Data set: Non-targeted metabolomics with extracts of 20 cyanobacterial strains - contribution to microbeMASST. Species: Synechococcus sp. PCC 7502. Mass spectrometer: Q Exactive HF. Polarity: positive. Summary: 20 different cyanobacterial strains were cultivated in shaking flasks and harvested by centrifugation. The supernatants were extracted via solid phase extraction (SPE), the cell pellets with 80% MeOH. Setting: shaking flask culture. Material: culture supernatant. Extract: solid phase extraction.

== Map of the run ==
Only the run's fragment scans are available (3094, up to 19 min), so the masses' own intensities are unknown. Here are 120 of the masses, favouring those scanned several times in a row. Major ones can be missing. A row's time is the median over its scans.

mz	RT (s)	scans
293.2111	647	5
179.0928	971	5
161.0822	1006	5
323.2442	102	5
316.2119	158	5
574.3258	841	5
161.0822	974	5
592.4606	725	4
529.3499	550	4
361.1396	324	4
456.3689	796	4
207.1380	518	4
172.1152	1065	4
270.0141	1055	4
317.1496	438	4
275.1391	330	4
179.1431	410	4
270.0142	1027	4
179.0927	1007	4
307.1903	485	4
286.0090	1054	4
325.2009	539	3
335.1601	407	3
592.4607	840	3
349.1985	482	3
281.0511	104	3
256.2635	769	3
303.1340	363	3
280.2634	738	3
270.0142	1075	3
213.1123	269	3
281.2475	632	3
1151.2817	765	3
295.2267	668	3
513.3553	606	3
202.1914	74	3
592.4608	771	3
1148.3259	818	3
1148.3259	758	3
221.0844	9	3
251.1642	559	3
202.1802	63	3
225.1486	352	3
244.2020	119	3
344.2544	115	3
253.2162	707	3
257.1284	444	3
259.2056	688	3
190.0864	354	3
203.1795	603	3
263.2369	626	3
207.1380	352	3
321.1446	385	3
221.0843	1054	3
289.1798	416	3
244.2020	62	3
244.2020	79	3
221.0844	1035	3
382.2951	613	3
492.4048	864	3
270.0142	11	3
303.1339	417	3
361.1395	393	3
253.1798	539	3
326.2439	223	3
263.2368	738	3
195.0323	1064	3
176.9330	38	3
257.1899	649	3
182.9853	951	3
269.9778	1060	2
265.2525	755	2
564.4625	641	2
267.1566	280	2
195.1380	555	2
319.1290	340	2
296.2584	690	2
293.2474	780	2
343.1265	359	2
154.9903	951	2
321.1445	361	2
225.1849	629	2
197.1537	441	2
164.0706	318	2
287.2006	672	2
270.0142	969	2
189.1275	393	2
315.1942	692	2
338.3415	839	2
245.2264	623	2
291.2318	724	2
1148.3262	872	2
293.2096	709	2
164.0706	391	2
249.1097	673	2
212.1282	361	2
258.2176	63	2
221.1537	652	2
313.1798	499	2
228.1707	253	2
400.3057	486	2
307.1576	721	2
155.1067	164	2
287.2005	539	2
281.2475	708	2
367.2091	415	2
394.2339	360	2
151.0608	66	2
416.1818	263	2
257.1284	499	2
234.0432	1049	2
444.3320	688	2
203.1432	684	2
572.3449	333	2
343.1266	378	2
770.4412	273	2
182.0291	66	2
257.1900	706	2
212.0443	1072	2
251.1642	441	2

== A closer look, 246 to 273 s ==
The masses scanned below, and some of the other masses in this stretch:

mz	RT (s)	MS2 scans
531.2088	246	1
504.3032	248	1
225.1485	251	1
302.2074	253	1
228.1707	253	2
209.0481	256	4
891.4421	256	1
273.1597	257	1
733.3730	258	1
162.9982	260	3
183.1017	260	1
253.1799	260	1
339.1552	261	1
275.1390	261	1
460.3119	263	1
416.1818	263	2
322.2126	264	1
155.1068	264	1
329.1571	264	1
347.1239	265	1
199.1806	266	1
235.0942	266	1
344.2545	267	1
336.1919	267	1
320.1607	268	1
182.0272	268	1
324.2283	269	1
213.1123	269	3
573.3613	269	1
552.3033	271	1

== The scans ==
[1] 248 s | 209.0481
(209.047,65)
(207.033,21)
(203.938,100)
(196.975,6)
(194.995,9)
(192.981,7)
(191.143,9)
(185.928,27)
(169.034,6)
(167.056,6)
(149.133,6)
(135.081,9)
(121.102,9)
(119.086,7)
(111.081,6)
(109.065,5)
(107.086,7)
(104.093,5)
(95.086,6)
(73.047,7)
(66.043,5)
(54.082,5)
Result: Reads as inorganic or metal-containing ion. Confidence 0.80.

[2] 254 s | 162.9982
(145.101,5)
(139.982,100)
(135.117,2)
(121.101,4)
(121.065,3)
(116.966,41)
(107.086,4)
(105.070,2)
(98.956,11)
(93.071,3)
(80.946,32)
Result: Reads as inorganic or metal-containing ion. Confidence 0.80.

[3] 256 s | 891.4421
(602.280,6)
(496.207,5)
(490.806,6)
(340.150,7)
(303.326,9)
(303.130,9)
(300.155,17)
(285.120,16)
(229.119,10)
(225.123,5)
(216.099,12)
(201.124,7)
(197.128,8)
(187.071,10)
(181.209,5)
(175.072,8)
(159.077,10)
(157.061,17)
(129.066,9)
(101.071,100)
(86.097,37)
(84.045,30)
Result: Small ions: 159.077 C6H11N2O3+, 157.061 C6H9N2O3+, 129.066 C5H9N2O2+, 101.071 C4H9N2O+, 86.097 C5H12N+, 84.045 C4H6NO+. Commonly read as 86.097 (leucine or isoleucine immonium), 84.045 (glutamate or glutamine fragment), though other structures fit. Formula: undetermined. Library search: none.

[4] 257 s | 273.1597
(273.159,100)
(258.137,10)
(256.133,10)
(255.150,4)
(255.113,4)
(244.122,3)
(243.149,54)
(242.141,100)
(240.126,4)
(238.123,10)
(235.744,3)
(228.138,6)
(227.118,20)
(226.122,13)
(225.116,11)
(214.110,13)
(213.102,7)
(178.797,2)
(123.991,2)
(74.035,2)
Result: Likely formula C16H20N2O2 ([M+H]+, ion C16H21N2O2+). Confidence 0.96.
Peaks: 273.159: C16H21N2O2+ (precursor) | 256.133: C16H18NO2+ (NH3 lost) | 255.150: C16H19N2O+ (H2O lost) | 243.149: C15H19N2O+ (CH2O lost) | 242.141: C15H18N2O+• | 238.123: C16H16NO+ (H2O + NH3 lost) | 228.138: C15H18NO+ (CH3NO lost) | 227.118: C14H15N2O+ (C2H6O lost) | 225.116: C15H15NO+• | 213.102: C13H13N2O+ (C3H8O lost)

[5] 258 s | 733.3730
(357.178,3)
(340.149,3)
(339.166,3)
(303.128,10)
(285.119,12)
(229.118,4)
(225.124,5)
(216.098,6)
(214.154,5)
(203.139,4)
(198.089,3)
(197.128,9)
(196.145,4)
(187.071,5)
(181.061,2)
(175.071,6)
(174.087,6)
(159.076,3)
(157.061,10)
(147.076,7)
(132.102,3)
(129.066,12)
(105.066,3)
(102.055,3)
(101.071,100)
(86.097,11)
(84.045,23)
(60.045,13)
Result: Small ions: 157.061 C6H9N2O3+, 129.066 C5H9N2O2+, 101.071 C4H9N2O+, 86.097 C5H12N+, 84.045 C4H6NO+. Commonly read as 84.045 (glutamate or glutamine fragment), though other structures fit. Formula: undetermined. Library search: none.

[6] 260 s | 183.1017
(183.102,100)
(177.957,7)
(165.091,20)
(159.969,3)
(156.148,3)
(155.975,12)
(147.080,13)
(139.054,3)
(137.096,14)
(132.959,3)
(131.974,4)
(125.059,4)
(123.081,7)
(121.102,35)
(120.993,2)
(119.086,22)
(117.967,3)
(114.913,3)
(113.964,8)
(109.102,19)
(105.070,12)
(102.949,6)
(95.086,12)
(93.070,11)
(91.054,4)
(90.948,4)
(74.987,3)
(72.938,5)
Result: Likely formula C10H14O3 ([M+H]+, ion C10H15O3+). Confidence 0.89.
Peaks: 183.102: C10H15O3+ (precursor) | 165.091: C10H13O2+ (H2O lost) | 147.080: C10H11O+ (2 H2O lost) | 137.096: C9H13O+ (CH2O2 lost) | 125.059: C7H9O2+ (C3H6O lost) | 123.081: C8H11O+ (C2H4O2 lost) | 121.102: C9H13+ (CH2O3 lost) | 119.086: C9H11+ (CH2O2 + H2O lost) | 109.102: C8H13+ (C2H2O3 lost) | 105.070: C8H9+ (C2H6O3 lost) | 95.086: C7H11+ (C3H4O3 lost) | 93.070: C7H9+ (C3H6O3 lost) | 91.054: C7H7+ (C3H8O3 lost)

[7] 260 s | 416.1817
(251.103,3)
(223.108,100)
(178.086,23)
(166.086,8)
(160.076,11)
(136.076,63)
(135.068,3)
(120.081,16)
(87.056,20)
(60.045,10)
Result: Likely Ser-Tyr-Phe, NC(CO)C(=O)NC(Cc1ccc(O)cc1)C(=O)NC(Cc1ccccc1)C(=O)O or a close isomer (C21H25N3O6, [M+H]+). Confidence 0.72.
Peaks: 223.108: C11H15N2O3+ | 178.086: C10H12NO2+ | 166.086: C9H12NO2+ | 160.076: C10H10NO+ | 136.076: C8H10NO+ | 120.081: C8H10N+ | 87.056: C3H7N2O+ | 60.045: C2H6NO+

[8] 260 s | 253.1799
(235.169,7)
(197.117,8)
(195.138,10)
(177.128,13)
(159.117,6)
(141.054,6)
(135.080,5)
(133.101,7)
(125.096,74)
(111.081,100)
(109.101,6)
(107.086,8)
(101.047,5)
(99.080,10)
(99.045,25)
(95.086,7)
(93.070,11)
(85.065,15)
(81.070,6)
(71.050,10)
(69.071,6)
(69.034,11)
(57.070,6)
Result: Composition C15H25O3+; not identified further. Confidence 1.00.
Peaks: 197.117: C11H17O3+ (C4H8 lost) | 195.138: C12H19O2+ (C3H6O lost) | 177.128: C12H17O+ (C3H8O2 lost) | 159.117: C12H15+ | 141.054: C7H9O3+ | 133.101: C10H13+ | 125.096: C8H13O+ | 111.081: C7H11O+ | 109.101: C8H13+ | 107.086: C8H11+ | 99.080: C6H11O+ | 99.045: C5H7O2+ | 95.086: C7H11+ | 93.070: C7H9+ | 85.065: C5H9O+ | 81.070: C6H9+ | 71.050: C4H7O+ | 69.071: C5H9+ | 69.034: C4H5O+ | 57.070: C4H9+

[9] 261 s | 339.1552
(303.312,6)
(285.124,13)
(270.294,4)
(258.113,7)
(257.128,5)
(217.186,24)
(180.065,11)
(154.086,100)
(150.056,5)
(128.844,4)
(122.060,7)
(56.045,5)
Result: Tentative composition C16H23N2O6+. Confidence 0.64.
Peaks: 285.124: C16H17N2O3+ (3 H2O lost) | 258.113: C15H16NO3+ | 180.065: C9H10NO3+ | 154.086: C8H12NO2+ | 150.056: C8H8NO2+ | 122.060: C7H8NO+

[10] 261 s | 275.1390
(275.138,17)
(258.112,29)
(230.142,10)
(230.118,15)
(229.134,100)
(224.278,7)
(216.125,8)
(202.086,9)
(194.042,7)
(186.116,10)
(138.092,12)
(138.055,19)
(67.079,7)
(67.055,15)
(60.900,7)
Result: Composition C15H19N2O3+; not identified further. Confidence 0.98.
Peaks: 275.138: C15H19N2O3+ (precursor) | 230.142: C14H18N2O+• | 230.118: C14H16NO2+ (CH3NO lost) | 229.134: C14H17N2O+ (CH2O2 lost) | 202.086: C12H12NO2+ (C3H7NO lost) | 138.092: C8H12NO+ | 138.055: C7H8NO2+ | 67.055: C5H7+

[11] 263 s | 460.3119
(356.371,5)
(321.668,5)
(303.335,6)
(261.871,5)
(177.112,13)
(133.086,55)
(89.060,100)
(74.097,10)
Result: Tentative composition C20H46NO10+. Confidence 0.57.
Chance of each structure for C20H42O10 [M+NH4]+: CC(C)(C)OOCCOCCOCCOCCOCCOCCOCCOCCO (in silico), p=10% | PEG-10EO, CCOCCOCCOCCOCCOCCOCCOCCOCCOCCO, p=4% | none of these, p=86%
Peaks: 177.112: C8H17O4+ | 133.086: C6H13O3+ | 89.060: C4H9O2+

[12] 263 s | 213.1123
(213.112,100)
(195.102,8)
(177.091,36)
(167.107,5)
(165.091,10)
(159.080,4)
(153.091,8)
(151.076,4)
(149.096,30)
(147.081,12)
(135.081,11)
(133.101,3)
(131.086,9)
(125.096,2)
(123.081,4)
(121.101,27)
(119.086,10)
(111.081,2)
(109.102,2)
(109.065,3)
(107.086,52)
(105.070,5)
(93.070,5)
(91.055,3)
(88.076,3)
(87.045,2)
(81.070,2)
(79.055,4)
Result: Likely formula C11H16O4 ([M+H]+, ion C11H17O4+). Confidence 0.90.
Peaks: 213.112: C11H17O4+ (precursor) | 195.102: C11H15O3+ (H2O lost) | 177.091: C11H13O2+ (2 H2O lost) | 167.107: C10H15O2+ (CH2O2 lost) | 165.091: C10H13O2+ (CH4O2 lost) | 159.080: C11H11O+ (3 H2O lost) | 153.091: C9H13O2+ (C2H4O2 lost) | 151.076: C9H11O2+ (C2H6O2 lost) | 149.096: C10H13O+ (CH2O2 + H2O lost) | 147.081: C10H11O+ | 135.081: C9H11O+ (C2H6O3 lost) | 133.101: C10H13+ (CH4O4 lost) | 131.086: C10H11+ | 123.081: C8H11O+ (C3H6O3 lost) | 121.101: C9H13+ (C2H4O4 lost) | 119.086: C9H11+ (C2H6O4 lost) | 109.065: C7H9O+ | 107.086: C8H11+ | 105.070: C8H9+ | 93.070: C7H9+ | 91.055: C7H7+ | 79.055: C6H7+

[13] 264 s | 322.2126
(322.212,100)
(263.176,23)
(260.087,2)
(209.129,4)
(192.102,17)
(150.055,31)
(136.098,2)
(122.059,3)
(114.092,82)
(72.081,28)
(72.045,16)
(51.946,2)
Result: Likely formula C17H27N3O3 ([M+H]+, ion C17H28N3O3+). Confidence 0.94. Class: Benzene and substituted derivatives.
Peaks: 322.212: C17H28N3O3+ (precursor) | 263.176: C15H23N2O2+ (C2H5NO lost) | 209.129: C11H17N2O2+ | 192.102: C11H14NO2+ | 150.055: C8H8NO2+ | 114.092: C6H12NO+ | 72.081: C4H10N+ | 72.045: C3H6NO+

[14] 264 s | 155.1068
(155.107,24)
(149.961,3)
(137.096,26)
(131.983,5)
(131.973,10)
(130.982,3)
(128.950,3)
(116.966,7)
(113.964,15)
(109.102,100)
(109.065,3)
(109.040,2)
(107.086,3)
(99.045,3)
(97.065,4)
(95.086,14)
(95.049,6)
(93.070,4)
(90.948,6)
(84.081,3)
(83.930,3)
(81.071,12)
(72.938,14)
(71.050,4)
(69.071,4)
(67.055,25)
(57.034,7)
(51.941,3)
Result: Likely formula C9H14O2 ([M+H]+, ion C9H15O2+). Confidence 0.88.
Peaks: 155.107: C9H15O2+ (precursor) | 137.096: C9H13O+ (H2O lost) | 109.102: C8H13+ (CH2O2 lost) | 95.086: C7H11+ (C2H4O2 lost) | 95.049: C6H7O+ (C3H8O lost) | 93.070: C7H9+ (C2H6O2 lost) | 81.071: C6H9+ (C3H6O2 lost) | 67.055: C5H7+ (C4H8O2 lost) | 57.034: C3H5O+ (C6H10O lost)

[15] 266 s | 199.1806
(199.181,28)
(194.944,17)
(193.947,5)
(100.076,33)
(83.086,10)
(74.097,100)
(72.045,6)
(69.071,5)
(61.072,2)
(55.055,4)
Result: Likely formula C11H22N2O ([M+H]+, ion C11H23N2O+). Confidence 0.95.
Chance of each structure for C11H22N2O [M+H]+: 3-cyclohexyl-1,1-diethylurea, CCN(CC)C(=O)NC1CCCCC1, p=20% | none of these, p=80%
Peaks: 199.181: C11H23N2O+ (precursor) | 100.076: C5H10NO+ (C6H13N lost) | 83.086: C6H11+ | 74.097: C4H12N+ | 72.045: C3H6NO+ | 69.071: C5H9+ | 55.055: C4H7+

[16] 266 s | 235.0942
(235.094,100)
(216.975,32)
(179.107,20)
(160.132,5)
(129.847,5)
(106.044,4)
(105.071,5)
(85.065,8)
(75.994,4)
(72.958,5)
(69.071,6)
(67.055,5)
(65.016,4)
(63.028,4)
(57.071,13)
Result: Elutes with scan 12, and together they fit one molecule, C11H16O4, as [M+H]+ there and [M+Na]+ here. The ion is then C11H16NaO4+.
Peaks: 235.094: C11H16NaO4+ (precursor) | 105.071: C8H9+ | 85.065: C5H9O+ | 69.071: C5H9+ | 67.055: C5H7+ | 57.071: C4H9+

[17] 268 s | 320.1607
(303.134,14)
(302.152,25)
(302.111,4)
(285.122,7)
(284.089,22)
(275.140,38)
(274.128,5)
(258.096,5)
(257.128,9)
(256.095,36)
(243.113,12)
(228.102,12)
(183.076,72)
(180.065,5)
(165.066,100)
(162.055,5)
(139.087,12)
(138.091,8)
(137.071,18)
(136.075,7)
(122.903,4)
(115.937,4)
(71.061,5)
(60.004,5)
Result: Likely formula C16H21N3O4 ([M+H]+, ion C16H22N3O4+). Confidence 0.81.
Peaks: 275.140: C15H19N2O3+ (CH3NO lost) | 243.113: C14H15N2O2+ (C2H7NO2 lost) | 228.102: C14H14NO2+ (C2H8N2O2 lost) | 183.076: C8H11N2O3+ | 165.066: C8H9N2O2+ | 162.055: C9H8NO2+ | 139.087: C7H11N2O+ | 138.091: C8H12NO+ | 137.071: C7H9N2O+ | 136.075: C8H10NO+ | 71.061: C3H7N2+

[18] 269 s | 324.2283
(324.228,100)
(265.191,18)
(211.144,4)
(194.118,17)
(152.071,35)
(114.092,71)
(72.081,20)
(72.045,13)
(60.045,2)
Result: Likely formula C17H29N3O3 ([M+H]+, ion C17H30N3O3+). Confidence 0.90.
Peaks: 324.228: C17H30N3O3+ (precursor) | 265.191: C15H25N2O2+ (C2H5NO lost) | 211.144: C11H19N2O2+ | 194.118: C11H16NO2+ | 152.071: C8H10NO2+ | 114.092: C6H12NO+ | 72.081: C4H10N+ | 72.045: C3H6NO+

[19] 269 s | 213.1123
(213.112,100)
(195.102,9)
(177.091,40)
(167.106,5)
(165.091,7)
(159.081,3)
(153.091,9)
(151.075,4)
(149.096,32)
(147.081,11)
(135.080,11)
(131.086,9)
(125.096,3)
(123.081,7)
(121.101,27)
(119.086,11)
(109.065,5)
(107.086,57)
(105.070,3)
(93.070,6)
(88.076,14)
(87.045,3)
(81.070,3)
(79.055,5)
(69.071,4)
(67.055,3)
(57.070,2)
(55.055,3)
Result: Likely formula C11H16O4 ([M+H]+, ion C11H17O4+). Confidence 0.90.
Peaks: 213.112: C11H17O4+ (precursor) | 195.102: C11H15O3+ (H2O lost) | 177.091: C11H13O2+ (2 H2O lost) | 167.106: C10H15O2+ (CH2O2 lost) | 165.091: C10H13O2+ (CH4O2 lost) | 159.081: C11H11O+ (3 H2O lost) | 153.091: C9H13O2+ (C2H4O2 lost) | 151.075: C9H11O2+ (C2H6O2 lost) | 149.096: C10H13O+ (CH2O2 + H2O lost) | 147.081: C10H11O+ | 135.080: C9H11O+ (C2H6O3 lost) | 131.086: C10H11+ | 125.096: C8H13O+ (C3H4O3 lost) | 123.081: C8H11O+ (C3H6O3 lost) | 121.101: C9H13+ (C2H4O4 lost) | 119.086: C9H11+ (C2H6O4 lost) | 109.065: C7H9O+ | 107.086: C8H11+ | 105.070: C8H9+ | 93.070: C7H9+ | 87.045: C4H7O2+ | 81.070: C6H9+ | 79.055: C6H7+ | 69.071: C5H9+ | 67.055: C5H7+ | 55.055: C4H7+

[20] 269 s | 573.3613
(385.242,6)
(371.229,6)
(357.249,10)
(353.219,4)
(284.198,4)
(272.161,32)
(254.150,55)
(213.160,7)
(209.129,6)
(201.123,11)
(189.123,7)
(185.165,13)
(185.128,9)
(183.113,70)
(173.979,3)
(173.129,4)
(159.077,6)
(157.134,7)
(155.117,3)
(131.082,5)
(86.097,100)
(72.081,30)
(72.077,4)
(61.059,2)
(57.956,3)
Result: Small ions: 159.077 C6H11N2O3+, 157.134 C8H17N2O+, 86.097 C5H12N+, 72.081 C4H10N+. Commonly read as 86.097 (leucine or isoleucine immonium), though other structures fit. Ranked ion formulas (unconfirmed): C26H49N6O8+, score 0.10. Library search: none.

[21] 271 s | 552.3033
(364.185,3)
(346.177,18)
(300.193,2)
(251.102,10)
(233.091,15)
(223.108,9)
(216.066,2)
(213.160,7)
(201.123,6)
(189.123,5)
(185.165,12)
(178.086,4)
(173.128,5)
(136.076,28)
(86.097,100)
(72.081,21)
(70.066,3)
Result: Small ions: 136.076 C8H10NO+, 86.097 C5H12N+, 72.081 C4H10N+. Commonly read as 136.076 (tyrosine immonium), 86.097 (leucine or isoleucine immonium), though other structures fit. Formula: undetermined. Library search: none.

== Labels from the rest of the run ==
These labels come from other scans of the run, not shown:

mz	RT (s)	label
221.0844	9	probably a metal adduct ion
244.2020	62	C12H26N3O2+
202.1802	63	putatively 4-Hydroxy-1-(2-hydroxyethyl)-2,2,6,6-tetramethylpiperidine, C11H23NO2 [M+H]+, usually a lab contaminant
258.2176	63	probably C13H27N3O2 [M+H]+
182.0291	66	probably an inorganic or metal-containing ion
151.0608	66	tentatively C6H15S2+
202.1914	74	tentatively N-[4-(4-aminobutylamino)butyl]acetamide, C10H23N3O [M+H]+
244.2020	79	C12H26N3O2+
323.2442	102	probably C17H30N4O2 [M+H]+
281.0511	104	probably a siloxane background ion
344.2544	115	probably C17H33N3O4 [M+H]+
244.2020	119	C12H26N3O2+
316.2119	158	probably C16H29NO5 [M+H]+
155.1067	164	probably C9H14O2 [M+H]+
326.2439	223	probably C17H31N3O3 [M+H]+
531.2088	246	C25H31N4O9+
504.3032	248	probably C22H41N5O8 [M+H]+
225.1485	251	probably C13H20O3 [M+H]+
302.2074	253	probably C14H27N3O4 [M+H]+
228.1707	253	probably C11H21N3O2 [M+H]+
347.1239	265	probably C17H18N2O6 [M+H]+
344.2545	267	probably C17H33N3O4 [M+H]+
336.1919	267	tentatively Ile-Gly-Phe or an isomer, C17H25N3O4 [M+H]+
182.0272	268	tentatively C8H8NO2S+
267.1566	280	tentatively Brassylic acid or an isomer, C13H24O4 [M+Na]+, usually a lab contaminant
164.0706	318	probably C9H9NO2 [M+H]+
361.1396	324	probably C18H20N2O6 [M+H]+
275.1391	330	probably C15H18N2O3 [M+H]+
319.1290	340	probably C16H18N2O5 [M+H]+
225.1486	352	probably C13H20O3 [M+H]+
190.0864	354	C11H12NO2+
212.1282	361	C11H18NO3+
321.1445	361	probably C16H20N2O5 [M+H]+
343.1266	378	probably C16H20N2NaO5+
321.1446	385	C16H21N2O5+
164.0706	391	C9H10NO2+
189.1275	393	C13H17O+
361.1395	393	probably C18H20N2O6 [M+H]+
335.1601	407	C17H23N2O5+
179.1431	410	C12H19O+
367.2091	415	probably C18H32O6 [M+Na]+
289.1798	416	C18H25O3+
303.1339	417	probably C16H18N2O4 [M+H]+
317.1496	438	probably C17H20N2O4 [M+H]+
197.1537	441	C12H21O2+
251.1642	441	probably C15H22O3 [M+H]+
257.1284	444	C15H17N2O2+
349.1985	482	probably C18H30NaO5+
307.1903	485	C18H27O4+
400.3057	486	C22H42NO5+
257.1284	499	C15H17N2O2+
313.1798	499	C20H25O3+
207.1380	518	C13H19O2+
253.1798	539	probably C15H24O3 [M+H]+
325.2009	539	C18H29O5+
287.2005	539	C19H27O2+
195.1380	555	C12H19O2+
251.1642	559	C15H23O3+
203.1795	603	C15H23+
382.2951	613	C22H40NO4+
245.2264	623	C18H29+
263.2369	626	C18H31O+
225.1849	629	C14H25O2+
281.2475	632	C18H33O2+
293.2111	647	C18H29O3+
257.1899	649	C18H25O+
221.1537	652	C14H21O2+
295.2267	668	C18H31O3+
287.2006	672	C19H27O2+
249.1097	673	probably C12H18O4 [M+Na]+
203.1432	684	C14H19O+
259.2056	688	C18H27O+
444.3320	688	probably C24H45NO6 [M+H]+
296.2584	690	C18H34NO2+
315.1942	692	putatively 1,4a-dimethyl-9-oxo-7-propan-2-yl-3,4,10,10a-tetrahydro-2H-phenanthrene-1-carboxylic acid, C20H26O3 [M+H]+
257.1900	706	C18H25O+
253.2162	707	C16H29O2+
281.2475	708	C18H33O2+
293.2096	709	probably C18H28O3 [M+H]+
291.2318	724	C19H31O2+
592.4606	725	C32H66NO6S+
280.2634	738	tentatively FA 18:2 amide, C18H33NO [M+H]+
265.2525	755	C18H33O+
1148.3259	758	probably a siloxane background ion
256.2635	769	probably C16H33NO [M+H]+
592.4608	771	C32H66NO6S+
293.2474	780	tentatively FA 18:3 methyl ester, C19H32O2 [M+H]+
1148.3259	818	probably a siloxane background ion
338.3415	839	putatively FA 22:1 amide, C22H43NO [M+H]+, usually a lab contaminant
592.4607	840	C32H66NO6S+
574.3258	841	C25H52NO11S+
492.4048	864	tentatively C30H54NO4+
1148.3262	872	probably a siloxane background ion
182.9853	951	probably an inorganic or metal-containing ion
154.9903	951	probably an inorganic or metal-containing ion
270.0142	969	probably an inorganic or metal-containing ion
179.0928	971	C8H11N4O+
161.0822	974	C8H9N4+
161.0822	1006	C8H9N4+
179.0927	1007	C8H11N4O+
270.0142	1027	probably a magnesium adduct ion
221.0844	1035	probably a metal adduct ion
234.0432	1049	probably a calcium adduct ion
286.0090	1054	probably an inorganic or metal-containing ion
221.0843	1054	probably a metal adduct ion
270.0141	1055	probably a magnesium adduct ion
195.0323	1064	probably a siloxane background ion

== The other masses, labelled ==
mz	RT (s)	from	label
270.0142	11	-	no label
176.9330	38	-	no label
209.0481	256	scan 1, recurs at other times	probably an inorganic or metal-containing ion (perhaps background, or a peak's tail)
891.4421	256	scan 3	no label
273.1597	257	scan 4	probably C16H20N2O2 [M+H]+
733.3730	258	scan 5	no label
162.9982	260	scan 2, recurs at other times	probably an inorganic or metal-containing ion (perhaps background, or a peak's tail)
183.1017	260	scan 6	probably C10H14O3 [M+H]+
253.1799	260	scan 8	C15H25O3+
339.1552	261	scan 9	tentatively C16H23N2O6+
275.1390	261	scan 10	C15H19N2O3+
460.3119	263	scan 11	tentatively C20H46NO10+
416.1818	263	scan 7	likely Ser-Tyr-Phe or an isomer, C21H25N3O6 [M+H]+
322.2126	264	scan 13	probably C17H27N3O3 [M+H]+
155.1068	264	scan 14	probably C9H14O2 [M+H]+
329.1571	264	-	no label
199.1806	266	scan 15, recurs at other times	probably C11H22N2O [M+H]+ (perhaps background, or a peak's tail)
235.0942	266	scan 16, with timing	probably [M+Na]+ of the molecule that gives 213.1123 (C11H16O4)
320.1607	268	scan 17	probably C16H21N3O4 [M+H]+
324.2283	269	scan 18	probably C17H29N3O3 [M+H]+
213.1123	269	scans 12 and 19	probably C11H16O4 [M+H]+
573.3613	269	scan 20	no label
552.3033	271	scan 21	no label
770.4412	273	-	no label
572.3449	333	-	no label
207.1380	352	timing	probably [M+H-H2O]+ of the molecule that gives 225.1486 (C13H20O3)
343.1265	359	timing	probably [M+Na]+ of the molecule that gives 321.1445 (C16H20N2O5)
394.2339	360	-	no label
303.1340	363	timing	probably [M+H-H2O]+ of the molecule that gives 321.1445 (C16H20N2O5)
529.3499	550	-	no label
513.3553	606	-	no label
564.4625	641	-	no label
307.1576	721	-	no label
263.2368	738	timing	probably [M+H-NH3]+ of the molecule that gives 280.2634 (tentatively FA 18:2 amide)
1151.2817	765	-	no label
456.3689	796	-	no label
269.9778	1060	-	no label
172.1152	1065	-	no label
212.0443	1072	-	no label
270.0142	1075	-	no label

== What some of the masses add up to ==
- At 269 s, 2 masses probably come from one molecule, C11H16O4: 213.1123 [M+H]+ and 235.0942 [M+Na]+.
- At 352 s, 2 masses probably come from one molecule, C13H20O3: 225.1486 [M+H]+ and 207.1380 [M+H-H2O]+.
- At 361 s, 3 masses probably come from one molecule, C16H20N2O5: 321.1445 [M+H]+, 343.1265 [M+Na]+ and 303.1340 [M+H-H2O]+.
- At 738 s, 2 masses probably come from one molecule, tentatively FA 18:2 amide (C18H33NO): 280.2634 [M+H]+ and 263.2368 [M+H-NH3]+.